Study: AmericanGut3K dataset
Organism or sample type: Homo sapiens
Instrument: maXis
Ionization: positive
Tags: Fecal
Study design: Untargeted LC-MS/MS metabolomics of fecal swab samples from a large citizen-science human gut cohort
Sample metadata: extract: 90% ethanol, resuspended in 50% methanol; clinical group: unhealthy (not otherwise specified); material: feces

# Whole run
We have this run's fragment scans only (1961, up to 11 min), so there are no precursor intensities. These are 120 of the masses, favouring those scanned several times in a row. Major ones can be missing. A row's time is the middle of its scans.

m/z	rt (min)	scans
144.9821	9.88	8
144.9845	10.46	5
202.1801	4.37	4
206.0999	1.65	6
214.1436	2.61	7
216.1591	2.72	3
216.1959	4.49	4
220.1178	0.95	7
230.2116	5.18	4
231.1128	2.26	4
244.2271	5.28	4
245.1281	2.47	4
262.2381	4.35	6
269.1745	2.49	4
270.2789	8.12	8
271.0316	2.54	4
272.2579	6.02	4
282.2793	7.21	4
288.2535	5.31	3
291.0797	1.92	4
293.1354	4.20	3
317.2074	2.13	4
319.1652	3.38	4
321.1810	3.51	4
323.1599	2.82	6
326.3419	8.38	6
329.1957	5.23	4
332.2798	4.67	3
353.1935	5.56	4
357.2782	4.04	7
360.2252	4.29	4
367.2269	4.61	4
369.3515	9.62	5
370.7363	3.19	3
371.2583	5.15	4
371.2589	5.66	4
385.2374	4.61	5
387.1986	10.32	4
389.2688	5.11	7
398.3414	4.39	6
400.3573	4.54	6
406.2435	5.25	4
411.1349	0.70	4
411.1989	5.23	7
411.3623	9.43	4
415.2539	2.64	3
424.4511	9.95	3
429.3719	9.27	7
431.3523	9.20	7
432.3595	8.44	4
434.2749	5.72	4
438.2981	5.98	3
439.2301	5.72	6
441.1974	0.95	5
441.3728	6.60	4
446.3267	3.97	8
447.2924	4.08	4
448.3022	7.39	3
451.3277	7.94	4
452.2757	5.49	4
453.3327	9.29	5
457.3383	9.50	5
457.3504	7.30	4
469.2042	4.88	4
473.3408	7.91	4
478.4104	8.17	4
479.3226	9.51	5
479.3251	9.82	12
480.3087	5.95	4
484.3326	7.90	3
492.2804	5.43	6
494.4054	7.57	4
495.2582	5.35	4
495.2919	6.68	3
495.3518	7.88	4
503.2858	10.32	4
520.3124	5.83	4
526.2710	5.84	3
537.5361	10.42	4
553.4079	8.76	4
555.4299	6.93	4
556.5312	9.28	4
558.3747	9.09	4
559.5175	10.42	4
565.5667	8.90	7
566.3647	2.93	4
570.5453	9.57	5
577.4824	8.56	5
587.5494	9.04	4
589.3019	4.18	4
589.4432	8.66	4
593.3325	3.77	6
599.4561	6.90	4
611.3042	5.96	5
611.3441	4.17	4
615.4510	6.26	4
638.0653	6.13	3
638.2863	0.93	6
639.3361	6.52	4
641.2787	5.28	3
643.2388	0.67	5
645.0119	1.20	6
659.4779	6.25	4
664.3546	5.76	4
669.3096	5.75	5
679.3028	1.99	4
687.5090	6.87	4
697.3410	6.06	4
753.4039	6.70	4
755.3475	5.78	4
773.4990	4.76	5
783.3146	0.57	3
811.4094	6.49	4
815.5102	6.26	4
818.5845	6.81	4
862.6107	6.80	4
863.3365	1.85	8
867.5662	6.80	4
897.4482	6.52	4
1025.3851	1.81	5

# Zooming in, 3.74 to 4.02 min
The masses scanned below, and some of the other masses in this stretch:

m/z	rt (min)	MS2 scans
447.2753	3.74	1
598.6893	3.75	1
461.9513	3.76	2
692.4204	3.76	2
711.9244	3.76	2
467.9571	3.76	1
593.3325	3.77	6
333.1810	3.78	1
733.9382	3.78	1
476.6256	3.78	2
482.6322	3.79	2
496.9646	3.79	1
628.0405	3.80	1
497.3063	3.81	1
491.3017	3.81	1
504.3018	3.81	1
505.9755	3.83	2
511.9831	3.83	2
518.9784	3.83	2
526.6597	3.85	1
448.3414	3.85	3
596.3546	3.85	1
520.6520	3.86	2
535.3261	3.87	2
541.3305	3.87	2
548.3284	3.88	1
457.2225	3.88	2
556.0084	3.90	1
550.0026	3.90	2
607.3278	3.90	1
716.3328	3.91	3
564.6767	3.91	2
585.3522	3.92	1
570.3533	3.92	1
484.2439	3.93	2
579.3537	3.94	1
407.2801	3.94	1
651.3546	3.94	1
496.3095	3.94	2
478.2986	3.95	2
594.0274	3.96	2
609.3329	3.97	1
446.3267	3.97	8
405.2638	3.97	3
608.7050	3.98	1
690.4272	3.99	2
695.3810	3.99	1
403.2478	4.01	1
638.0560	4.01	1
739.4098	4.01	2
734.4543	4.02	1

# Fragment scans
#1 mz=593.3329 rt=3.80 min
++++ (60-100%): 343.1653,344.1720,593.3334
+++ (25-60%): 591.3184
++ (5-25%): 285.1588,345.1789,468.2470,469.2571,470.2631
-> C33H45N4O6+; most likely C33H44N4O6 as [M+H]+. No structure assigned. Class: Tetrapyrroles and derivatives.
Peak assignments: m/z 285.1588 C17H21N2O2+; m/z 343.1653 C19H23N2O4+; m/z 344.1720 C19H24N2O4+•; m/z 345.1789 C19H25N2O4+; m/z 468.2470 C26H34N3O5+; m/z 469.2571 C28H37O6+; m/z 470.2631 C26H36N3O5+; m/z 593.3334 C33H45N4O6+ (precursor)
Possible structures for C33H44N4O6 [M+H]+ (probability): CCC1=C(C)C(=O)NC1CC1=NC(=Cc2[nH]c(CC3NC(=O)C(CC)C3C)c(C)c2CCC(=O)O)C(CCC(=O)O)=C1C (in silico) 0.12; CCC=C(C)C(Cc1[nH]c(C=C2N=C(CC3NC(=O)C(C)=C3CC)C(C)=C2CCC(=O)O)c(CCC(=O)O)c1C)NC=O 0.04; none of these 0.84

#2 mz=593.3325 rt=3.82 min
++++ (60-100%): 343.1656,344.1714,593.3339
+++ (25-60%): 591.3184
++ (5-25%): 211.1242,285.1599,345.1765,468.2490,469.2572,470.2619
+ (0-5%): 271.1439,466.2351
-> C33H45N4O6+; most likely C33H44N4O6 as [M+H]+. No structure assigned. Class: Tetrapyrroles and derivatives.
Peak assignments: m/z 271.1439 C16H19N2O2+; m/z 285.1599 C17H21N2O2+; m/z 343.1656 C19H23N2O4+; m/z 344.1714 C19H24N2O4+•; m/z 468.2490 C26H34N3O5+; m/z 469.2572 C28H37O6+; m/z 593.3339 C33H45N4O6+ (precursor)
Possible structures for C33H44N4O6 [M+H]+ (probability): CCC1=C(C)C(=O)NC1CC1=NC(=Cc2[nH]c(CC3NC(=O)C(CC)C3C)c(C)c2CCC(=O)O)C(CCC(=O)O)=C1C (in silico) 0.12; CCC=C(C)C(Cc1[nH]c(C=C2N=C(CC3NC(=O)C(C)=C3CC)C(C)=C2CCC(=O)O)c(CCC(=O)O)c1C)NC=O 0.04; none of these 0.84

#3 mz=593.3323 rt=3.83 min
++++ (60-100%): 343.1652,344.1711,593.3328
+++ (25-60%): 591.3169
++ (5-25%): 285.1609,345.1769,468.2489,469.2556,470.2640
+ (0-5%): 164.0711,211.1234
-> C33H45N4O6+; most likely C33H44N4O6 as [M+H]+. No structure assigned. Class: Tetrapyrroles and derivatives.
Peak assignments: m/z 164.0711 C9H10NO2+; m/z 211.1234 C14H15N2+; m/z 343.1652 C19H23N2O4+; m/z 344.1711 C19H24N2O4+•; m/z 468.2489 C26H34N3O5+; m/z 470.2640 C26H36N3O5+; m/z 593.3328 C33H45N4O6+ (precursor)
Possible structures for C33H44N4O6 [M+H]+ (probability): CCC1=C(C)C(=O)NC1CC1=NC(=Cc2[nH]c(CC3NC(=O)C(CC)C3C)c(C)c2CCC(=O)O)C(CCC(=O)O)=C1C (in silico) 0.12; CCC=C(C)C(Cc1[nH]c(C=C2N=C(CC3NC(=O)C(C)=C3CC)C(C)=C2CCC(=O)O)c(CCC(=O)O)c1C)NC=O 0.04; none of these 0.84

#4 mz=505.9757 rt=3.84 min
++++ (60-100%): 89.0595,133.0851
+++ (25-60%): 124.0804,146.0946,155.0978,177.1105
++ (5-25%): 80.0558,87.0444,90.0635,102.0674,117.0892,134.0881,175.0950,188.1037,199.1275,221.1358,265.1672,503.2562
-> By mass alone: 89.0595 C4H9O2+, 87.0444 C4H7O2+.

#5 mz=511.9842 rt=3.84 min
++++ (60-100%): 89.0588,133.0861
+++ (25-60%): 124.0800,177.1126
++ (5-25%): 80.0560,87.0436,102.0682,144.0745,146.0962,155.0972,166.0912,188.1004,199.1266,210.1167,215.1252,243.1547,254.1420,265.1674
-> By mass alone: 146.0962 C10H12N+, 133.0861 C6H13O3+, 87.0436 C4H7O2+.

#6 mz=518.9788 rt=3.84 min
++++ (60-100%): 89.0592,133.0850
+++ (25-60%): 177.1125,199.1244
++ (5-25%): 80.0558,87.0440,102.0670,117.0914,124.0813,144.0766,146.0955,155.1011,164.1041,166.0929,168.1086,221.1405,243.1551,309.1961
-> By mass alone: 146.0955 C10H12N+, 144.0766 C5H10N3O2+, 117.0914 C6H13O2+, 89.0592 C4H9O2+, 87.0440 C4H7O2+.

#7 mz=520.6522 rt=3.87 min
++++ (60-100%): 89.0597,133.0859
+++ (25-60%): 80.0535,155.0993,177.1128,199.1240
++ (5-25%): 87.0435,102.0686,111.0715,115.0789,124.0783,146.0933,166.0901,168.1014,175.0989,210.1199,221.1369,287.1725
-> By mass alone: 133.0859 C6H13O3+, 89.0597 C4H9O2+, 87.0435 C4H7O2+.

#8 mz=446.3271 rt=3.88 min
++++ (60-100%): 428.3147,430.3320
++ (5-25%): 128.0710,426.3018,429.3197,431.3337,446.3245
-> The ion is C27H44NO4+.

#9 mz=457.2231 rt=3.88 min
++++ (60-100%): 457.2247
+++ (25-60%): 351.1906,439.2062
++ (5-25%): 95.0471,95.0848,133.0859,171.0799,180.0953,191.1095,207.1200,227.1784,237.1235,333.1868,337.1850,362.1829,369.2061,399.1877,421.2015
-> Precursor loses 2 H2O to 421.2015. By mass alone: 133.0859 C6H13O3+, 95.0848 C7H11+.

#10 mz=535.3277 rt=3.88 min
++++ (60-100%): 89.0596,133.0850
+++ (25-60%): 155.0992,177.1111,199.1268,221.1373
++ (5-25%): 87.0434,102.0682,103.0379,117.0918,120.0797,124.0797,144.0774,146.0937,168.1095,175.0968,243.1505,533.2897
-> Best ion formula, uncertain: C30H47O8+. This scan alone may not settle the call.
Peak assignments: m/z 87.0434 C4H7O2+; m/z 103.0379 C4H7O3+; m/z 117.0918 C6H13O2+; m/z 175.0968 C8H15O4+

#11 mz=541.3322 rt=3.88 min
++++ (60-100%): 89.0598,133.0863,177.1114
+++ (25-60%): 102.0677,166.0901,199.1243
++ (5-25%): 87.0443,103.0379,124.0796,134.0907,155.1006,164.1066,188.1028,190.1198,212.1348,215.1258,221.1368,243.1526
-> Best ion formula, uncertain: C27H50NaO9+. This spectrum alone may not be enough to confirm it.
Peak assignments: m/z 87.0443 C4H7O2+; m/z 89.0598 C4H9O2+; m/z 103.0379 C4H7O3+; m/z 133.0863 C6H13O3+; m/z 177.1114 C8H17O4+; m/z 215.1258 C9H20NaO4+
Possible structures for C27H50O9 [M+Na]+ (probability): CCCCCCCCC(CC(=O)O)OC(=O)CC(CCCCCCC)OC1OC(C)C(O)C(O)C1O (in silico) 0.08; CCCCCCCC(CC(=O)OC)OC(=O)CC(CCCCCCC)OC1OC(C)C(O)C(O)C1O (in silico) 0.03; none of these 0.89

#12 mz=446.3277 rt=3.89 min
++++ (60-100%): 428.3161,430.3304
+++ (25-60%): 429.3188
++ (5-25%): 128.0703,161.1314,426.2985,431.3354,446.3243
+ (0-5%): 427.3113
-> The ion is C27H44NO4+.

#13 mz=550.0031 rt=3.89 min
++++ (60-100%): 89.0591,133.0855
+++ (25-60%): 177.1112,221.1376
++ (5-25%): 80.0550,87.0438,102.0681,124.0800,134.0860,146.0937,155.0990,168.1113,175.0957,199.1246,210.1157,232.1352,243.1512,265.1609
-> By mass alone: 133.0855 C6H13O3+, 89.0591 C4H9O2+, 87.0438 C4H7O2+.

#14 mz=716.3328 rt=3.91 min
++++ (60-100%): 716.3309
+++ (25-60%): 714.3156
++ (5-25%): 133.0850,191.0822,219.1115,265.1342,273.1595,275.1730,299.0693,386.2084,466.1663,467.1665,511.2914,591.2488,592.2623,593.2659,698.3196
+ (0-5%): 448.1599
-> Precursor loses H2O to 698.3196.

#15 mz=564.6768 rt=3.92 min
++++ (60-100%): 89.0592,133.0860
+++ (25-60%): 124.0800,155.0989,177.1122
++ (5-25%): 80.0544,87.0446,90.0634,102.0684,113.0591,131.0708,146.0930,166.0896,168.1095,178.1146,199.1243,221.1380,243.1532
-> By mass alone: 133.0860 C6H13O3+, 89.0592 C4H9O2+, 87.0446 C4H7O2+.

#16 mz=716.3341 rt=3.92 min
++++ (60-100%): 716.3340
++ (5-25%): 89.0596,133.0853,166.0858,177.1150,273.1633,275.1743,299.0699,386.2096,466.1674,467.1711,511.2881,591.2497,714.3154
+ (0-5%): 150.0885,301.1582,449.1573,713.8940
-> By mass alone: 89.0596 C4H9O2+.

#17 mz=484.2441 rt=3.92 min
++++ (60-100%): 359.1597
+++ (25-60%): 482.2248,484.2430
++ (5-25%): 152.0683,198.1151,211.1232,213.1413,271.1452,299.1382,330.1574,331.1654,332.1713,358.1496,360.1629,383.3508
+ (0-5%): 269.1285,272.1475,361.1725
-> The ion is C26H34N3O6+. This scan alone may not settle the call.
Peak assignments: m/z 211.1232 C14H15N2+; m/z 269.1285 C16H17N2O2+; m/z 299.1382 C17H19N2O3+; m/z 331.1654 C18H23N2O4+; m/z 359.1597 C19H23N2O5+; m/z 484.2430 C26H34N3O6+ (precursor)

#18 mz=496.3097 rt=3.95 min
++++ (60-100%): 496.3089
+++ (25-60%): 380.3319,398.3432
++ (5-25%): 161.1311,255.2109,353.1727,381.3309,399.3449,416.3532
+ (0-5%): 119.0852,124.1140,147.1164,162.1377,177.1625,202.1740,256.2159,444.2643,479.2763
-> Best ion formula, uncertain: C27H46NO5S+. This scan alone may not settle the call.

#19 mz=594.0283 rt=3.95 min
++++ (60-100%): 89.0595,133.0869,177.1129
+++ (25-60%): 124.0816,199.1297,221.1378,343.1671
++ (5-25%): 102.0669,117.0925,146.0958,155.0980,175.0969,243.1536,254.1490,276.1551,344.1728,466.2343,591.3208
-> By mass alone: 146.0958 C10H12N+, 89.0595 C4H9O2+.

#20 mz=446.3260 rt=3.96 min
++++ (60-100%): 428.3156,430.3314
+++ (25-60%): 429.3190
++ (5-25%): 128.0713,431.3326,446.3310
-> The ion is C27H44NO4+.

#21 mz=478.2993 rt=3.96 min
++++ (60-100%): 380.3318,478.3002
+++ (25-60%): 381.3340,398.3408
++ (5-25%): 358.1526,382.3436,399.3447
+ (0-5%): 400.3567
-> Best ion formula, uncertain: C27H44NO4S+. Class: Steroids and steroid derivatives.
Peak assignments: m/z 380.3318 C27H42N+ (loss of H2O4S); m/z 398.3408 C27H44NO+ (loss of SO3); m/z 478.3002 C27H44NO4S+ (precursor)

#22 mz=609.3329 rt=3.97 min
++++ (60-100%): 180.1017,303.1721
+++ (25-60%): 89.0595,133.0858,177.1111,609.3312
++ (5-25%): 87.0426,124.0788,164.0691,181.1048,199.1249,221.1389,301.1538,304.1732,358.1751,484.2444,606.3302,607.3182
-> By mass alone: 133.0858 C6H13O3+, 89.0595 C4H9O2+.

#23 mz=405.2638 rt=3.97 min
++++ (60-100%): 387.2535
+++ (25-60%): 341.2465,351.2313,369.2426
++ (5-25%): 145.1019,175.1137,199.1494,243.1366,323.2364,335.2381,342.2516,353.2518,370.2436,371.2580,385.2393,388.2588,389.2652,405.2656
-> C24H37O5+; most likely C24H36O5 as [M+H]+. No structure assigned. Class: Steroids and steroid derivatives.
Peak assignments: m/z 145.1019 C11H13+; m/z 243.1366 C16H19O2+; m/z 323.2364 C23H31O+; m/z 341.2465 C23H33O2+ (loss of CH2O2 + H2O); m/z 351.2313 C24H31O2+ (loss of 3 H2O); m/z 369.2426 C24H33O3+ (loss of 2 H2O); m/z 387.2535 C24H35O4+ (loss of H2O); m/z 405.2656 C24H37O5+ (precursor)
Possible structures for C24H36O5 [M+H]+ (probability): 7beta-hydroxy-3,12-dioxo-5beta-cholan-24-oate, CC(CCC(=O)O)C1CCC2C3C(O)CC4CC(=O)CCC4(C)C3CC(=O)C12C 0.19; 3alpha-Hydroxy-1,7-dioxo-5beta-cholan-24-oic Acid, CC(CCC(=O)O)C1CCC2C3C(=O)CC4CC(O)CC(=O)C4(C)C3CCC12C 0.05; 6,7-diketolithocholic acid, CC(CCC(=O)O)C1CCC2C3C(=O)C(=O)C4CC(O)CCC4(C)C3CCC12C 0.05; 2beta,3beta-Dihydroxy-6-oxo-5alpha-chol-7-en-24-oic acid, CC(CCC(=O)O)C1CCC2C3=CC(=O)C4CC(O)C(O)CC4(C)C3CCC21C 0.03; none of these 0.68

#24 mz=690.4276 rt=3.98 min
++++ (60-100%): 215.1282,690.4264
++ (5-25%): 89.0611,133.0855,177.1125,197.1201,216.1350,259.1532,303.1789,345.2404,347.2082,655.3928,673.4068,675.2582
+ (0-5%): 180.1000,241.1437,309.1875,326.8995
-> C31H64NO15+; most likely C31H60O15 as [M+NH4]+. No structure assigned.
Peak assignments: m/z 133.0855 C6H13O3+; m/z 177.1125 C8H17O4+; m/z 197.1201 C14H15N+•; m/z 215.1282 C11H19O4+; m/z 241.1437 C13H21O4+; m/z 259.1532 C13H23O5+; m/z 303.1789 C15H27O6+; m/z 345.2404 C22H33O3+; m/z 690.4264 C31H64NO15+ (precursor)
Possible structures for C31H60O15 [M+NH4]+ (probability): O=C(O)CCCCCCCC(=O)OCCOCCOCCOCCOCCOCCOCCOCCOCCOCCOCCO (in silico) 0.19; none of these 0.81

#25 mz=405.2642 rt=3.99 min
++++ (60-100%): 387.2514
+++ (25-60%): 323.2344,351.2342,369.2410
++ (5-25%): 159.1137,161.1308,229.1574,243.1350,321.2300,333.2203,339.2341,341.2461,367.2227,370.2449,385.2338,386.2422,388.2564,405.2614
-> C24H37O5+; most likely C24H36O5 as [M+H]+. No structure assigned. This scan alone may not settle the call.
Peak assignments: m/z 229.1574 C16H21O+; m/z 333.2203 C24H29O+; m/z 341.2461 C23H33O2+ (loss of CH2O2 + H2O); m/z 369.2410 C24H33O3+ (loss of 2 H2O); m/z 387.2514 C24H35O4+ (loss of H2O); m/z 405.2614 C24H37O5+ (precursor)
Possible structures for C24H36O5 [M+H]+ (probability): 2beta,3beta-Dihydroxy-6-oxo-5alpha-chol-7-en-24-oic acid, CC(CCC(=O)O)C1CCC2C3=CC(=O)C4CC(O)C(O)CC4(C)C3CCC21C 0.18; 7beta-hydroxy-3,12-dioxo-5beta-cholan-24-oate, CC(CCC(=O)O)C1CCC2C3C(O)CC4CC(=O)CCC4(C)C3CC(=O)C12C 0.10; 3alpha-Hydroxy-1,7-dioxo-5beta-cholan-24-oic Acid, CC(CCC(=O)O)C1CCC2C3C(=O)CC4CC(O)CC(=O)C4(C)C3CCC12C 0.07; none of these 0.65

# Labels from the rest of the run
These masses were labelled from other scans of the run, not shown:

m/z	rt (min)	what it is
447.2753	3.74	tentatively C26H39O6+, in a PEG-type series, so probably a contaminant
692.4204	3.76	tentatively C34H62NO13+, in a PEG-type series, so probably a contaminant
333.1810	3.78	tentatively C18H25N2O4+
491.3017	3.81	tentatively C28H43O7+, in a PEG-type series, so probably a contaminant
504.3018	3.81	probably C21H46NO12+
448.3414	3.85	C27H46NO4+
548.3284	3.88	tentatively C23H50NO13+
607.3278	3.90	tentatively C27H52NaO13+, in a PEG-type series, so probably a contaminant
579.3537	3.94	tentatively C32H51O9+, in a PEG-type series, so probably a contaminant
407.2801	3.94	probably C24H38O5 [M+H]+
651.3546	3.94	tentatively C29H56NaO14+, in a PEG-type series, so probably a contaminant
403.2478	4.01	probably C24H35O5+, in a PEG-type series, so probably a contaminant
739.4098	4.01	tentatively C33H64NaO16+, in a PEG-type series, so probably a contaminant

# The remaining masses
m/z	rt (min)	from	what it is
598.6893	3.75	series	likely a PEG-type polymer or detergent, one of a series 44.026 Da apart in neutral mass
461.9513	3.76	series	likely a PEG-type polymer or detergent, one of a series 44.026 Da apart in neutral mass
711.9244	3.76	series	likely a PEG-type polymer or detergent, one of a series 44.026 Da apart in neutral mass
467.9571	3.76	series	likely a PEG-type polymer or detergent, one of a series 44.026 Da apart in neutral mass
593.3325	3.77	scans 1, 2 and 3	probably C33H44N4O6 [M+H]+
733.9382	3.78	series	likely a PEG-type polymer or detergent, one of a series 44.026 Da apart in neutral mass
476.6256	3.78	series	likely a PEG-type polymer or detergent, one of a series 44.026 Da apart in neutral mass
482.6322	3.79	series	likely a PEG-type polymer or detergent, one of a series 44.026 Da apart in neutral mass
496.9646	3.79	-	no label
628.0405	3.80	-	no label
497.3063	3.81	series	likely a PEG-type polymer or detergent, one of a series 44.026 Da apart in neutral mass
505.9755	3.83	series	likely a PEG-type polymer or detergent, one of a series 44.026 Da apart in neutral mass
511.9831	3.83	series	likely a PEG-type polymer or detergent, one of a series 44.026 Da apart in neutral mass
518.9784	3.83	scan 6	no label
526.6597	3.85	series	likely a PEG-type polymer or detergent, one of a series 44.026 Da apart in neutral mass
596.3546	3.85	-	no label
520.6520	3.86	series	likely a PEG-type polymer or detergent, one of a series 44.026 Da apart in neutral mass
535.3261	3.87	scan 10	tentatively C30H47O8+, in a PEG-type series, so probably a contaminant
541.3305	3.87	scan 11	tentatively C27H50NaO9+
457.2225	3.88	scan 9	no label
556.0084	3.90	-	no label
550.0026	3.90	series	likely a PEG-type polymer or detergent, one of a series 44.026 Da apart in neutral mass
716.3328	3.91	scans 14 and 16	no label
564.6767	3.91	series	likely a PEG-type polymer or detergent, one of a series 44.026 Da apart in neutral mass
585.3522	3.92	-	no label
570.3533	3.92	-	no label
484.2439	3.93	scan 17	probably C26H34N3O6+
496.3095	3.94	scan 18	tentatively C27H46NO5S+
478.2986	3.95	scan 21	tentatively C27H44NO4S+
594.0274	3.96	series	likely a PEG-type polymer or detergent, one of a series 44.026 Da apart in neutral mass
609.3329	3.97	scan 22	no label
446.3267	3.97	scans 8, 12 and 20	probably C27H44NO4+
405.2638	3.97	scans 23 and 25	probably C24H36O5 [M+H]+
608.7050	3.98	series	likely a PEG-type polymer or detergent, one of a series 44.026 Da apart in neutral mass
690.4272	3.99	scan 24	probably C31H60O15 [M+NH4]+
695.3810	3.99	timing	probably [M+Na]+ of the molecule that gives 690.4272 (C31H60O15)
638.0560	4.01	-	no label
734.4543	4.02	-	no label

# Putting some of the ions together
- At 3.99 min, 2 masses probably come from one molecule, C31H60O15: 690.4272 [M+NH4]+ and 695.3810 [M+Na]+.